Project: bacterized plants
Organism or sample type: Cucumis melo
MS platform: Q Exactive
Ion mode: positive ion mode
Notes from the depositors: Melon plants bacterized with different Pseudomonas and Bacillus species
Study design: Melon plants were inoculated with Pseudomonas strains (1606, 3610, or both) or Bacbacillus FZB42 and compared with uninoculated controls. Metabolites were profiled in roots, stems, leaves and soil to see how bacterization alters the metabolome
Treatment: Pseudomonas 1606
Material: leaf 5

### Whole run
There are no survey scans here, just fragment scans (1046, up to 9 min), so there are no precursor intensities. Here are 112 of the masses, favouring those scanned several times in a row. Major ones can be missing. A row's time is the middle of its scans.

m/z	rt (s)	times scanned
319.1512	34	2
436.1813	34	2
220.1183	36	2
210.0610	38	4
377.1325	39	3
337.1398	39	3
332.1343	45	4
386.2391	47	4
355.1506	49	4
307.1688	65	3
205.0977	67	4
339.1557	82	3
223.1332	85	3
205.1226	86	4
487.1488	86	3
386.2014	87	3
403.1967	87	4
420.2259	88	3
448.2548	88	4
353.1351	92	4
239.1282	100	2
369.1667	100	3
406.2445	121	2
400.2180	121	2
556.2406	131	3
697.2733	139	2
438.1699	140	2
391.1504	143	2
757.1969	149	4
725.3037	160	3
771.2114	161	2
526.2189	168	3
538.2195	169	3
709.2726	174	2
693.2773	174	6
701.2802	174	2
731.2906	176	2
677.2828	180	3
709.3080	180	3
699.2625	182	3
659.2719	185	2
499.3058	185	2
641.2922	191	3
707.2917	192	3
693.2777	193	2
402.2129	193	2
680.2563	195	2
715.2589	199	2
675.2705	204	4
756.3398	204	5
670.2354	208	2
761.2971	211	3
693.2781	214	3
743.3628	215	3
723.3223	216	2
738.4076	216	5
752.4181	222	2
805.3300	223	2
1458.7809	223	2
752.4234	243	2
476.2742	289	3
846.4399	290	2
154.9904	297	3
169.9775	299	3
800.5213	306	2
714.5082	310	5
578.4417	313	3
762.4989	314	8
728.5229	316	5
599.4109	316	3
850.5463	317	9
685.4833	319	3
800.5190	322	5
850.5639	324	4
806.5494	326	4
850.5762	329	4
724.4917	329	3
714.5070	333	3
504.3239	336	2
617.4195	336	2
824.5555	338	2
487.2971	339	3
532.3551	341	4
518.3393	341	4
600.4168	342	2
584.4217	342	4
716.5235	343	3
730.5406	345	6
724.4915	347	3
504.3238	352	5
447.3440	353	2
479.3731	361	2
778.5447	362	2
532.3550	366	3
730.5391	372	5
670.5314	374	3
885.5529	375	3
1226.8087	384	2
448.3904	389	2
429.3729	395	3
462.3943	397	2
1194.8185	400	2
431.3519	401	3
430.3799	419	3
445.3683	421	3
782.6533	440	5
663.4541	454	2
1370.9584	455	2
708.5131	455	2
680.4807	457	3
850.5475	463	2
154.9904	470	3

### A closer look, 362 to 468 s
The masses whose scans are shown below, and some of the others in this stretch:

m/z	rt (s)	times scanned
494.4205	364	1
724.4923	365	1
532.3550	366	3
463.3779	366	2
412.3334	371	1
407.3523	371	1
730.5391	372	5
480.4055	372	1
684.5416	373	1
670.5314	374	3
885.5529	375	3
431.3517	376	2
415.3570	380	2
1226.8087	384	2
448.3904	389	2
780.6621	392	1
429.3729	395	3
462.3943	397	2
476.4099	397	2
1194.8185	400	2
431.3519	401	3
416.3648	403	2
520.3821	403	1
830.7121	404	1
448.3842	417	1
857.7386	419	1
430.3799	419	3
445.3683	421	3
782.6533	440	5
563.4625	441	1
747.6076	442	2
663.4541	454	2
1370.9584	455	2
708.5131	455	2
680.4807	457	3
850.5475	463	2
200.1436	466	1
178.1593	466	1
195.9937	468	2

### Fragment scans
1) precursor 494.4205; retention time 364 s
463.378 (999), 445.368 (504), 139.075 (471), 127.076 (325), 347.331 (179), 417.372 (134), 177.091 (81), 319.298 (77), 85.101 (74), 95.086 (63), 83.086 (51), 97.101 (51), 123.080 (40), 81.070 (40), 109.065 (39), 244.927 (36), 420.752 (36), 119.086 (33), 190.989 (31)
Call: The ion is C30H56NO4+.
Annotated peaks: 83.086: C6H11+; 85.101: C6H13+; 95.086: C7H11+; 97.101: C7H13+; 127.076: C7H11O2+; 139.075: C8H11O2+; 177.091: C11H13O2+; 347.331: C24H43O+; 417.372: C28H49O2+ (loss of C2H7NO2); 445.368: C29H49O3+; 463.378: C29H51O4+ (loss of CH5N)

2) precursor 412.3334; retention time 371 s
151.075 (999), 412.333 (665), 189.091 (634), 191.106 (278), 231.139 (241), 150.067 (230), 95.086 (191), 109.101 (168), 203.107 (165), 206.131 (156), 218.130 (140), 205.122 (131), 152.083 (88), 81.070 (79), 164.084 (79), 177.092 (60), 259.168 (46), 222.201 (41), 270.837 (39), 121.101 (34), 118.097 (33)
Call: Low-mass fragments fit 109.101 C8H13+, 95.086 C7H11+, 81.070 C6H9+. Formula: undetermined. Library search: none.

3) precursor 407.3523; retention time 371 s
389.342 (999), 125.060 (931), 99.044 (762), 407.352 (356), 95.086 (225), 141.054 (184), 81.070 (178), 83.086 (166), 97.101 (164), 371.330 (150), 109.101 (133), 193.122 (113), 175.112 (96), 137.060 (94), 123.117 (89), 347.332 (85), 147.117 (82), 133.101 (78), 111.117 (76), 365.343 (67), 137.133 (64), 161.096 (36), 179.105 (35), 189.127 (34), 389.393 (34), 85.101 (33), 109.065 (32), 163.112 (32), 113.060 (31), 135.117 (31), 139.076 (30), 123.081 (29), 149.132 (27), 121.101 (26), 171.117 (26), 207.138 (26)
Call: The ion is C26H47O3+.
Annotated peaks: 81.070: C6H9+; 83.086: C6H11+; 95.086: C7H11+; 97.101: C7H13+; 99.044: C5H7O2+; 109.101: C8H13+; 111.117: C8H15+; 123.117: C9H15+; 125.060: C7H9O2+; 133.101: C10H13+; 137.060: C8H9O2+; 137.133: C10H17+; 141.054: C7H9O3+; 147.117: C11H15+; 175.112: C12H15O+; 193.122: C12H17O2+; 347.332: C24H43O+ (loss of C2H4O2); 365.343: C24H45O2+ (loss of C2H2O); 371.330: C26H43O+ (loss of 2 H2O); 389.342: C26H45O2+ (loss of H2O); 407.352: C26H47O3+ (precursor)

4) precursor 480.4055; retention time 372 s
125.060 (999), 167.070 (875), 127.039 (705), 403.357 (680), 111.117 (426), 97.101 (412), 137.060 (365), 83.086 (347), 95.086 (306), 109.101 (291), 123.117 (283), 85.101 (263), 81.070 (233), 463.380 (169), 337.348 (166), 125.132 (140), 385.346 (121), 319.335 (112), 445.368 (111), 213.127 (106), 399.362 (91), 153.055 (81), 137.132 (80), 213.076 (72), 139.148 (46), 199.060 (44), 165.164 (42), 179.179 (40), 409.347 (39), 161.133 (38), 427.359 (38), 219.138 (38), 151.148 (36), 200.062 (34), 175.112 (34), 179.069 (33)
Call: Ion C29H54NO4+, likely [M+NH4]+ of C29H50O4; structure open.
Annotated peaks: 81.070: C6H9+; 83.086: C6H11+; 85.101: C6H13+; 95.086: C7H11+; 97.101: C7H13+; 109.101: C8H13+; 111.117: C8H15+; 123.117: C9H15+; 125.060: C7H9O2+; 125.132: C9H17+; 127.039: C6H7O3+; 137.060: C8H9O2+; 137.132: C10H17+; 139.148: C10H19+; 153.055: C8H9O3+; 165.164: C12H21+; 167.070: C9H11O3+; 213.127: C15H17O+; 319.335: C23H43+; 337.348: C23H45O+; 385.346: C27H45O+; 399.362: C28H47O+; 403.357: C27H47O2+ (loss of C2H7NO2); 445.368: C29H49O3+ (loss of H2O + NH3); 463.380: C29H51O4+ (loss of NH3)
Structure candidates for C29H50O4 [M+NH4]+, most likely first: Alpha-Tocospiro A, CC(=O)C1(O)C(C)=C(C)C(=O)C12CCC(C)(CCCC(C)CCCC(C)CCCC(C)C)O2 (0.34); other (0.66)

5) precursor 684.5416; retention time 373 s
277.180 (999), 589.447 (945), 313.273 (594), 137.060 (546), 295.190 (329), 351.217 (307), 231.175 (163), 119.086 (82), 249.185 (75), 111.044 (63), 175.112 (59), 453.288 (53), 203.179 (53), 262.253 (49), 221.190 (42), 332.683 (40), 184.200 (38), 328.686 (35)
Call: Ion C39H74NO8+, likely [M+NH4]+ of C39H70O8; structure open.
Annotated peaks: 111.044: C6H7O2+; 119.086: C9H11+; 137.060: C8H9O2+; 175.112: C12H15O+; 203.179: C15H23+; 221.190: C15H25O+; 231.175: C16H23O+; 249.185: C16H25O2+; 262.253: C18H32N+; 277.180: C17H25O3+; 295.190: C17H27O4+; 313.273: C19H37O3+; 351.217: C20H31O5+; 589.447: C36H61O6+
Structure candidates for C39H70O8 [M+NH4]+, most likely first: CCCCCCCCCCCCCCCC(=O)OCC(CO)OC(=O)CCCCCCC1C(=O)CC(O)C1C=CC(O)CCCCC (0.05); CCCCCCCCCCCCCCC(OCOC)C1CCC(C2CCC(CCCCCC(CC3=CC(C)OC3=O)OCOC)O2)O1 (0.04); CCCCCCCCCCCCCCC(O)C1CCC(C(O)CCCCC(O)CCCCCC(CC2=CC(C)OC2=O)OC(C)=O)O1 (0.04); other (0.87)

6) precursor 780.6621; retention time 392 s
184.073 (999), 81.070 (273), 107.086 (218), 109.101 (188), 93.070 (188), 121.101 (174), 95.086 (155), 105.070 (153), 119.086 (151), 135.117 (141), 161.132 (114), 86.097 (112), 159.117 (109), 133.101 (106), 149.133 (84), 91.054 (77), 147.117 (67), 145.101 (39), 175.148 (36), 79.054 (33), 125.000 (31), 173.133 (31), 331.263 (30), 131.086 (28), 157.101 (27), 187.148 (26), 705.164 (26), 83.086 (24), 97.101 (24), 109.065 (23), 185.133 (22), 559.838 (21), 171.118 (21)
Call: Low-mass fragments fit 161.132 C12H17+, 159.117 C12H15+, 149.133 C11H17+, 147.117 C11H15+, 135.117 C10H15+, 133.101 C10H13+, 121.101 C9H13+, 119.086 C9H11+, 109.101 C8H13+, 107.086 C8H11+, 105.070 C8H9+, 95.086 C7H11+, 93.070 C7H9+, 91.054 C7H7+, 86.097 C5H12N+, 81.070 C6H9+. Formula: undetermined. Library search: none.

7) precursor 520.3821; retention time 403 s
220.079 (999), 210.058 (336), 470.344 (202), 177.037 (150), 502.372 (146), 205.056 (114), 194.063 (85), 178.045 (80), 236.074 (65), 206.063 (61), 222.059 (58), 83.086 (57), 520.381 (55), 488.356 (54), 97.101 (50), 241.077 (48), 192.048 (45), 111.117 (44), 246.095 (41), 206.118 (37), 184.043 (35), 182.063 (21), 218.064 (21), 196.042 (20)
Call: Losses from the precursor: H2O to 502.372. Tentative formulas, best first: C31H54NO3S+, score 0.64. Top candidate: [M+H]+ of C31H53NO3S. If C31H54NO3S+: assigned ions: 502.372 C31H52NO2S+, 488.356 C30H50NO2S+, 470.344 C30H48NOS+, 246.095 C14H16NOS+, 236.074 C12H14NO2S+, 222.059 C11H12NO2S+, 220.079 C12H14NOS+, 210.058 C10H12NO2S+, 206.063 C11H12NOS+, 194.063 C10H12NOS+, 192.048 C10H10NOS+, 177.037 C10H9OS+, 111.117 C8H15+, 97.101 C7H13+, 83.086 C6H11+. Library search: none.

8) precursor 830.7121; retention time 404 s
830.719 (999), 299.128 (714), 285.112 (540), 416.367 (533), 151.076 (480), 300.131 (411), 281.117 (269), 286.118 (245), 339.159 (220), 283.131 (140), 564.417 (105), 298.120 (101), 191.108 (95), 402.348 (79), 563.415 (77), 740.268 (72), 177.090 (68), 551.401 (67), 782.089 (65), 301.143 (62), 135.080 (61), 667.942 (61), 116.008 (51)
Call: Low-mass fragments fit 151.076 C9H11O2+, 135.080 C9H11O+. Formula: undetermined. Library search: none.

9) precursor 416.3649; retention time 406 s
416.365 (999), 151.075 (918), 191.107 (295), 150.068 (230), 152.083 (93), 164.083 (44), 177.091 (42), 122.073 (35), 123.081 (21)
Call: Tentative formulas, best first: C24H51NO2P+, score 0.09. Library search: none.

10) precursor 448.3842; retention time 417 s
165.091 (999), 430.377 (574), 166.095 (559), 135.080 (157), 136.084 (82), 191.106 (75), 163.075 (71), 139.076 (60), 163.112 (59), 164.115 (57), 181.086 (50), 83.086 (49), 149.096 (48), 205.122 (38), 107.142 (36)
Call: Low-mass fragments fit 163.112 C11H15O+, 139.076 C8H11O2+, 135.080 C9H11O+. Formula: undetermined. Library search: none.

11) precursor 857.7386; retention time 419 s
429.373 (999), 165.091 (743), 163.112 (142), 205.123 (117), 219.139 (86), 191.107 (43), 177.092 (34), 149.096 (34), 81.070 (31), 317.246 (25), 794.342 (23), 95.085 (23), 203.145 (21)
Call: Ion formula probably C58H97O4+. Likely class: Prenol lipids. This ion alone may not settle the call.
Annotated peaks: 163.112: C11H15O+; 165.091: C10H13O2+; 191.107: C12H15O2+; 205.123: C13H17O2+; 219.139: C14H19O2+; 429.373: C29H49O2+

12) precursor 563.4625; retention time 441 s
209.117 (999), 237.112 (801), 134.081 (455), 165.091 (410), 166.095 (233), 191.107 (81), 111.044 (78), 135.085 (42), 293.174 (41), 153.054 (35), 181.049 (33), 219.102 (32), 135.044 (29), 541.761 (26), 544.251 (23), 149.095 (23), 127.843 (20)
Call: Tentative formulas, best first: C30H63N2O7+, score 0.51. Top candidate: [M+NH4]+ of C30H59NO7. If C30H63N2O7+: peaks explained: 293.174 C17H25O4+, 237.112 C13H17O4+, 209.117 C12H17O3+, 191.107 C12H15O2+, 165.091 C10H13O2+, 134.081 C5H12NO3+, 111.044 C6H7O2+. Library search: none.

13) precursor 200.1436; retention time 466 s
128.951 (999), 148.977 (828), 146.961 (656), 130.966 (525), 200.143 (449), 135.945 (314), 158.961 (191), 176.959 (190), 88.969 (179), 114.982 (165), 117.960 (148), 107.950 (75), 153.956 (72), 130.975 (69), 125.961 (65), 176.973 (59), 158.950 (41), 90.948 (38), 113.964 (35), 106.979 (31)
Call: Reads as inorganic or metal-containing ion.

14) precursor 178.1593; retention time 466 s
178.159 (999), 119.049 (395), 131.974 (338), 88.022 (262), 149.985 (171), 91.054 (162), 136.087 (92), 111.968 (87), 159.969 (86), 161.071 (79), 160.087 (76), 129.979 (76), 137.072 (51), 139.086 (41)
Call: Low-mass fragments fit 91.054 C7H7+. Commonly read as 91.054 (benzyl or tropylium), though other structures fit. Formula: undetermined. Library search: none.

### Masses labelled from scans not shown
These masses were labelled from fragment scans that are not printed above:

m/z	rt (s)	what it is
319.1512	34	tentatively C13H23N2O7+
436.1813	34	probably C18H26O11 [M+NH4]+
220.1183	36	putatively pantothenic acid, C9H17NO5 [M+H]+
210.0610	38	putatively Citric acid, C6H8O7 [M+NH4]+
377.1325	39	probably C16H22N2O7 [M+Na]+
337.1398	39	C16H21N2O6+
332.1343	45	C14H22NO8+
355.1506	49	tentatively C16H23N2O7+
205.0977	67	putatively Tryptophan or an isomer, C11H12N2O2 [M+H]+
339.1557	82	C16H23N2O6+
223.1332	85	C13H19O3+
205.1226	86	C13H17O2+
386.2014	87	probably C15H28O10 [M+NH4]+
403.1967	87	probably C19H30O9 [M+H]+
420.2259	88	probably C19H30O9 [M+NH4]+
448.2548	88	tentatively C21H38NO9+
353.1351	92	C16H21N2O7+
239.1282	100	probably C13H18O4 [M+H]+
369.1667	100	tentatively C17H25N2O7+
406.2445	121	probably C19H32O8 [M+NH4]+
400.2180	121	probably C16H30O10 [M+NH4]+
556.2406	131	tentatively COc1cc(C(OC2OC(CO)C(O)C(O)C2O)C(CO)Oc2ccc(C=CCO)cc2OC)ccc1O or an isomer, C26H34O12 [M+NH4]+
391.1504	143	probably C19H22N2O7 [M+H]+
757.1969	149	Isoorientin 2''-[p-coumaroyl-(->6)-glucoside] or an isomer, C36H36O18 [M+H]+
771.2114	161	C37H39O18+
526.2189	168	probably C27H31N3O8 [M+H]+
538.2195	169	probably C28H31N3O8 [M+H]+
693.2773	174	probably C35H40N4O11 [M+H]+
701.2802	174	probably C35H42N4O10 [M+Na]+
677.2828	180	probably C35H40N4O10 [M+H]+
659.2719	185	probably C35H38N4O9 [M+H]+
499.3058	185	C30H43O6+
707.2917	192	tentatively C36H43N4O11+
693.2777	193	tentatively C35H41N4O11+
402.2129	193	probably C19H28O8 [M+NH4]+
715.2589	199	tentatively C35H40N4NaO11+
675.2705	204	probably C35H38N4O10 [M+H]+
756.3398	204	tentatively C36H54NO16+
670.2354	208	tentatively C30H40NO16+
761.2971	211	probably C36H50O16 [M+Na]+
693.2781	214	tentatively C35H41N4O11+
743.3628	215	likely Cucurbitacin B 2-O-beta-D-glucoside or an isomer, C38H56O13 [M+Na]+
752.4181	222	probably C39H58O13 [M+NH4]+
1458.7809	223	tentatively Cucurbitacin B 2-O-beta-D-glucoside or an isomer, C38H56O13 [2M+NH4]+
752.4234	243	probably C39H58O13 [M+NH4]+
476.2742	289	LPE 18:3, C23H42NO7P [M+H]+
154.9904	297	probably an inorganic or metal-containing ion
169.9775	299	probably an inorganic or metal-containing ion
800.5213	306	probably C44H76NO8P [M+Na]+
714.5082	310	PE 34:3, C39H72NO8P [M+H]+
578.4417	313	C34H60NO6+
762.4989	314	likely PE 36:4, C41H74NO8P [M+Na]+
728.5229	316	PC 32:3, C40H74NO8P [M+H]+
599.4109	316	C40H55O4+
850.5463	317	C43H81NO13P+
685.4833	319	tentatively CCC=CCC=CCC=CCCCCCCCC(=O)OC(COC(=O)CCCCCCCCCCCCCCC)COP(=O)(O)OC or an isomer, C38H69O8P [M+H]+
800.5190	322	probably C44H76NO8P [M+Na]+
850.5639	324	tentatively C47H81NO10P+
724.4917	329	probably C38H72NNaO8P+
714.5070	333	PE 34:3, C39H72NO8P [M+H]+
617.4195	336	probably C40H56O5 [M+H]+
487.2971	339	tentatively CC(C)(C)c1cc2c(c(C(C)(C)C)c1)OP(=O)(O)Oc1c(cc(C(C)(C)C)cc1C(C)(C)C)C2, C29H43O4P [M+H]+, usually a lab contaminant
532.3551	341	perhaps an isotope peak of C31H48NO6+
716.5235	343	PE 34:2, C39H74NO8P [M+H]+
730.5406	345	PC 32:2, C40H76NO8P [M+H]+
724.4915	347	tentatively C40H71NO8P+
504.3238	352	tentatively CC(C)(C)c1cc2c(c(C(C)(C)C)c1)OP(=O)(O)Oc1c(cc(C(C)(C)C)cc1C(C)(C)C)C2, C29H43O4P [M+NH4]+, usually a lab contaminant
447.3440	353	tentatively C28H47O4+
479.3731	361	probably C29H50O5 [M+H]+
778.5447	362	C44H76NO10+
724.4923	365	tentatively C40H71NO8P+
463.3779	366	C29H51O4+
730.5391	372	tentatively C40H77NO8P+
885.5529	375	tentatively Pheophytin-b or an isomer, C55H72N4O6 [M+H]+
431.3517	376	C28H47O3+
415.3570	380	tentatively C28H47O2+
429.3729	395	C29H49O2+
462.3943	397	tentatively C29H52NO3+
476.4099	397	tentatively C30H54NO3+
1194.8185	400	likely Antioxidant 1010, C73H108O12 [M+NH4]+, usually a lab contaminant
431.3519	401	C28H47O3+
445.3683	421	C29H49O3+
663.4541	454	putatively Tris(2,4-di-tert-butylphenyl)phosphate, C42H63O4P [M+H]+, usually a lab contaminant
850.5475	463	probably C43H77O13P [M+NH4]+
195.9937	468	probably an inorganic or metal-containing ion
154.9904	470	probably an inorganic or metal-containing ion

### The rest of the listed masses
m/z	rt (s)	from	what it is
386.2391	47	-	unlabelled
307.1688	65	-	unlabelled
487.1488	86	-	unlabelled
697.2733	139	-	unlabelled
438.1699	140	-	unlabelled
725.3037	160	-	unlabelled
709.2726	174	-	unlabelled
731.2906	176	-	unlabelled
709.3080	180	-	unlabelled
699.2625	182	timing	probably [M+Na]+ of the molecule that gives 677.2828 (C35H40N4O10)
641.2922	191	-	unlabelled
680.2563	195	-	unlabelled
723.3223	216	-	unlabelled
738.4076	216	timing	probably [M+NH4]+ of the molecule that gives 743.3628 (likely Cucurbitacin B 2-O-beta-D-glucoside or an isomer)
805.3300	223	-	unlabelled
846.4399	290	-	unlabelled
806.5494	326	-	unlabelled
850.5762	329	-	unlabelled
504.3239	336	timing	probably [M+NH4]+ of the molecule that gives 487.2971 (C29H43O4P), usually a lab contaminant
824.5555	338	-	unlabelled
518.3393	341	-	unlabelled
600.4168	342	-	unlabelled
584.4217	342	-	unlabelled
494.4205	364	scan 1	C30H56NO4+
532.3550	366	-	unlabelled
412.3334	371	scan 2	unlabelled
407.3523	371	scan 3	C26H47O3+
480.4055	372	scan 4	probably C29H50O4 [M+NH4]+
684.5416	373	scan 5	probably C39H70O8 [M+NH4]+
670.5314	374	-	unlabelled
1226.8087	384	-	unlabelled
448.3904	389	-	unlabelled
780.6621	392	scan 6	unlabelled
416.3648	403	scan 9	unlabelled
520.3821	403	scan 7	unlabelled
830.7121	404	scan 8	unlabelled
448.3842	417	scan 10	unlabelled
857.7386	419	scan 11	tentatively C58H97O4+
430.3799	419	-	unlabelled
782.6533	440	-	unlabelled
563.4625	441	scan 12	unlabelled
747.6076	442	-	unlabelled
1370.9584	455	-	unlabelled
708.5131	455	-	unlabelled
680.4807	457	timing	probably [M+NH4]+ of the molecule that gives 663.4541 (putatively Tris(2,4-di-tert-butylphenyl)phosphate), usually a lab contaminant
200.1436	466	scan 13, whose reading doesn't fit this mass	unlabelled
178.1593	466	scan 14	unlabelled

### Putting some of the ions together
- At 180 s, 2 masses probably come from one molecule, C35H40N4O10: 677.2828 [M+H]+ and 699.2625 [M+Na]+.
- At 215 s, 2 masses probably come from one molecule, likely Cucurbitacin B 2-O-beta-D-glucoside or an isomer (C38H56O13): 743.3628 [M+Na]+ and 738.4076 [M+NH4]+.
- At 339 s, 2 masses probably come from one molecule, tentatively CC(C)(C)c1cc2c(c(C(C)(C)C)c1)OP(=O)(O)Oc1c(cc(C(C)(C)C)cc1C(C)(C)C)C2 (C29H43O4P), usually a lab contaminant: 487.2971 [M+H]+ and 504.3239 [M+NH4]+.
- At 454 s, 2 masses probably come from one molecule, putatively Tris(2,4-di-tert-butylphenyl)phosphate (C42H63O4P), usually a lab contaminant: 663.4541 [M+H]+ and 680.4807 [M+NH4]+.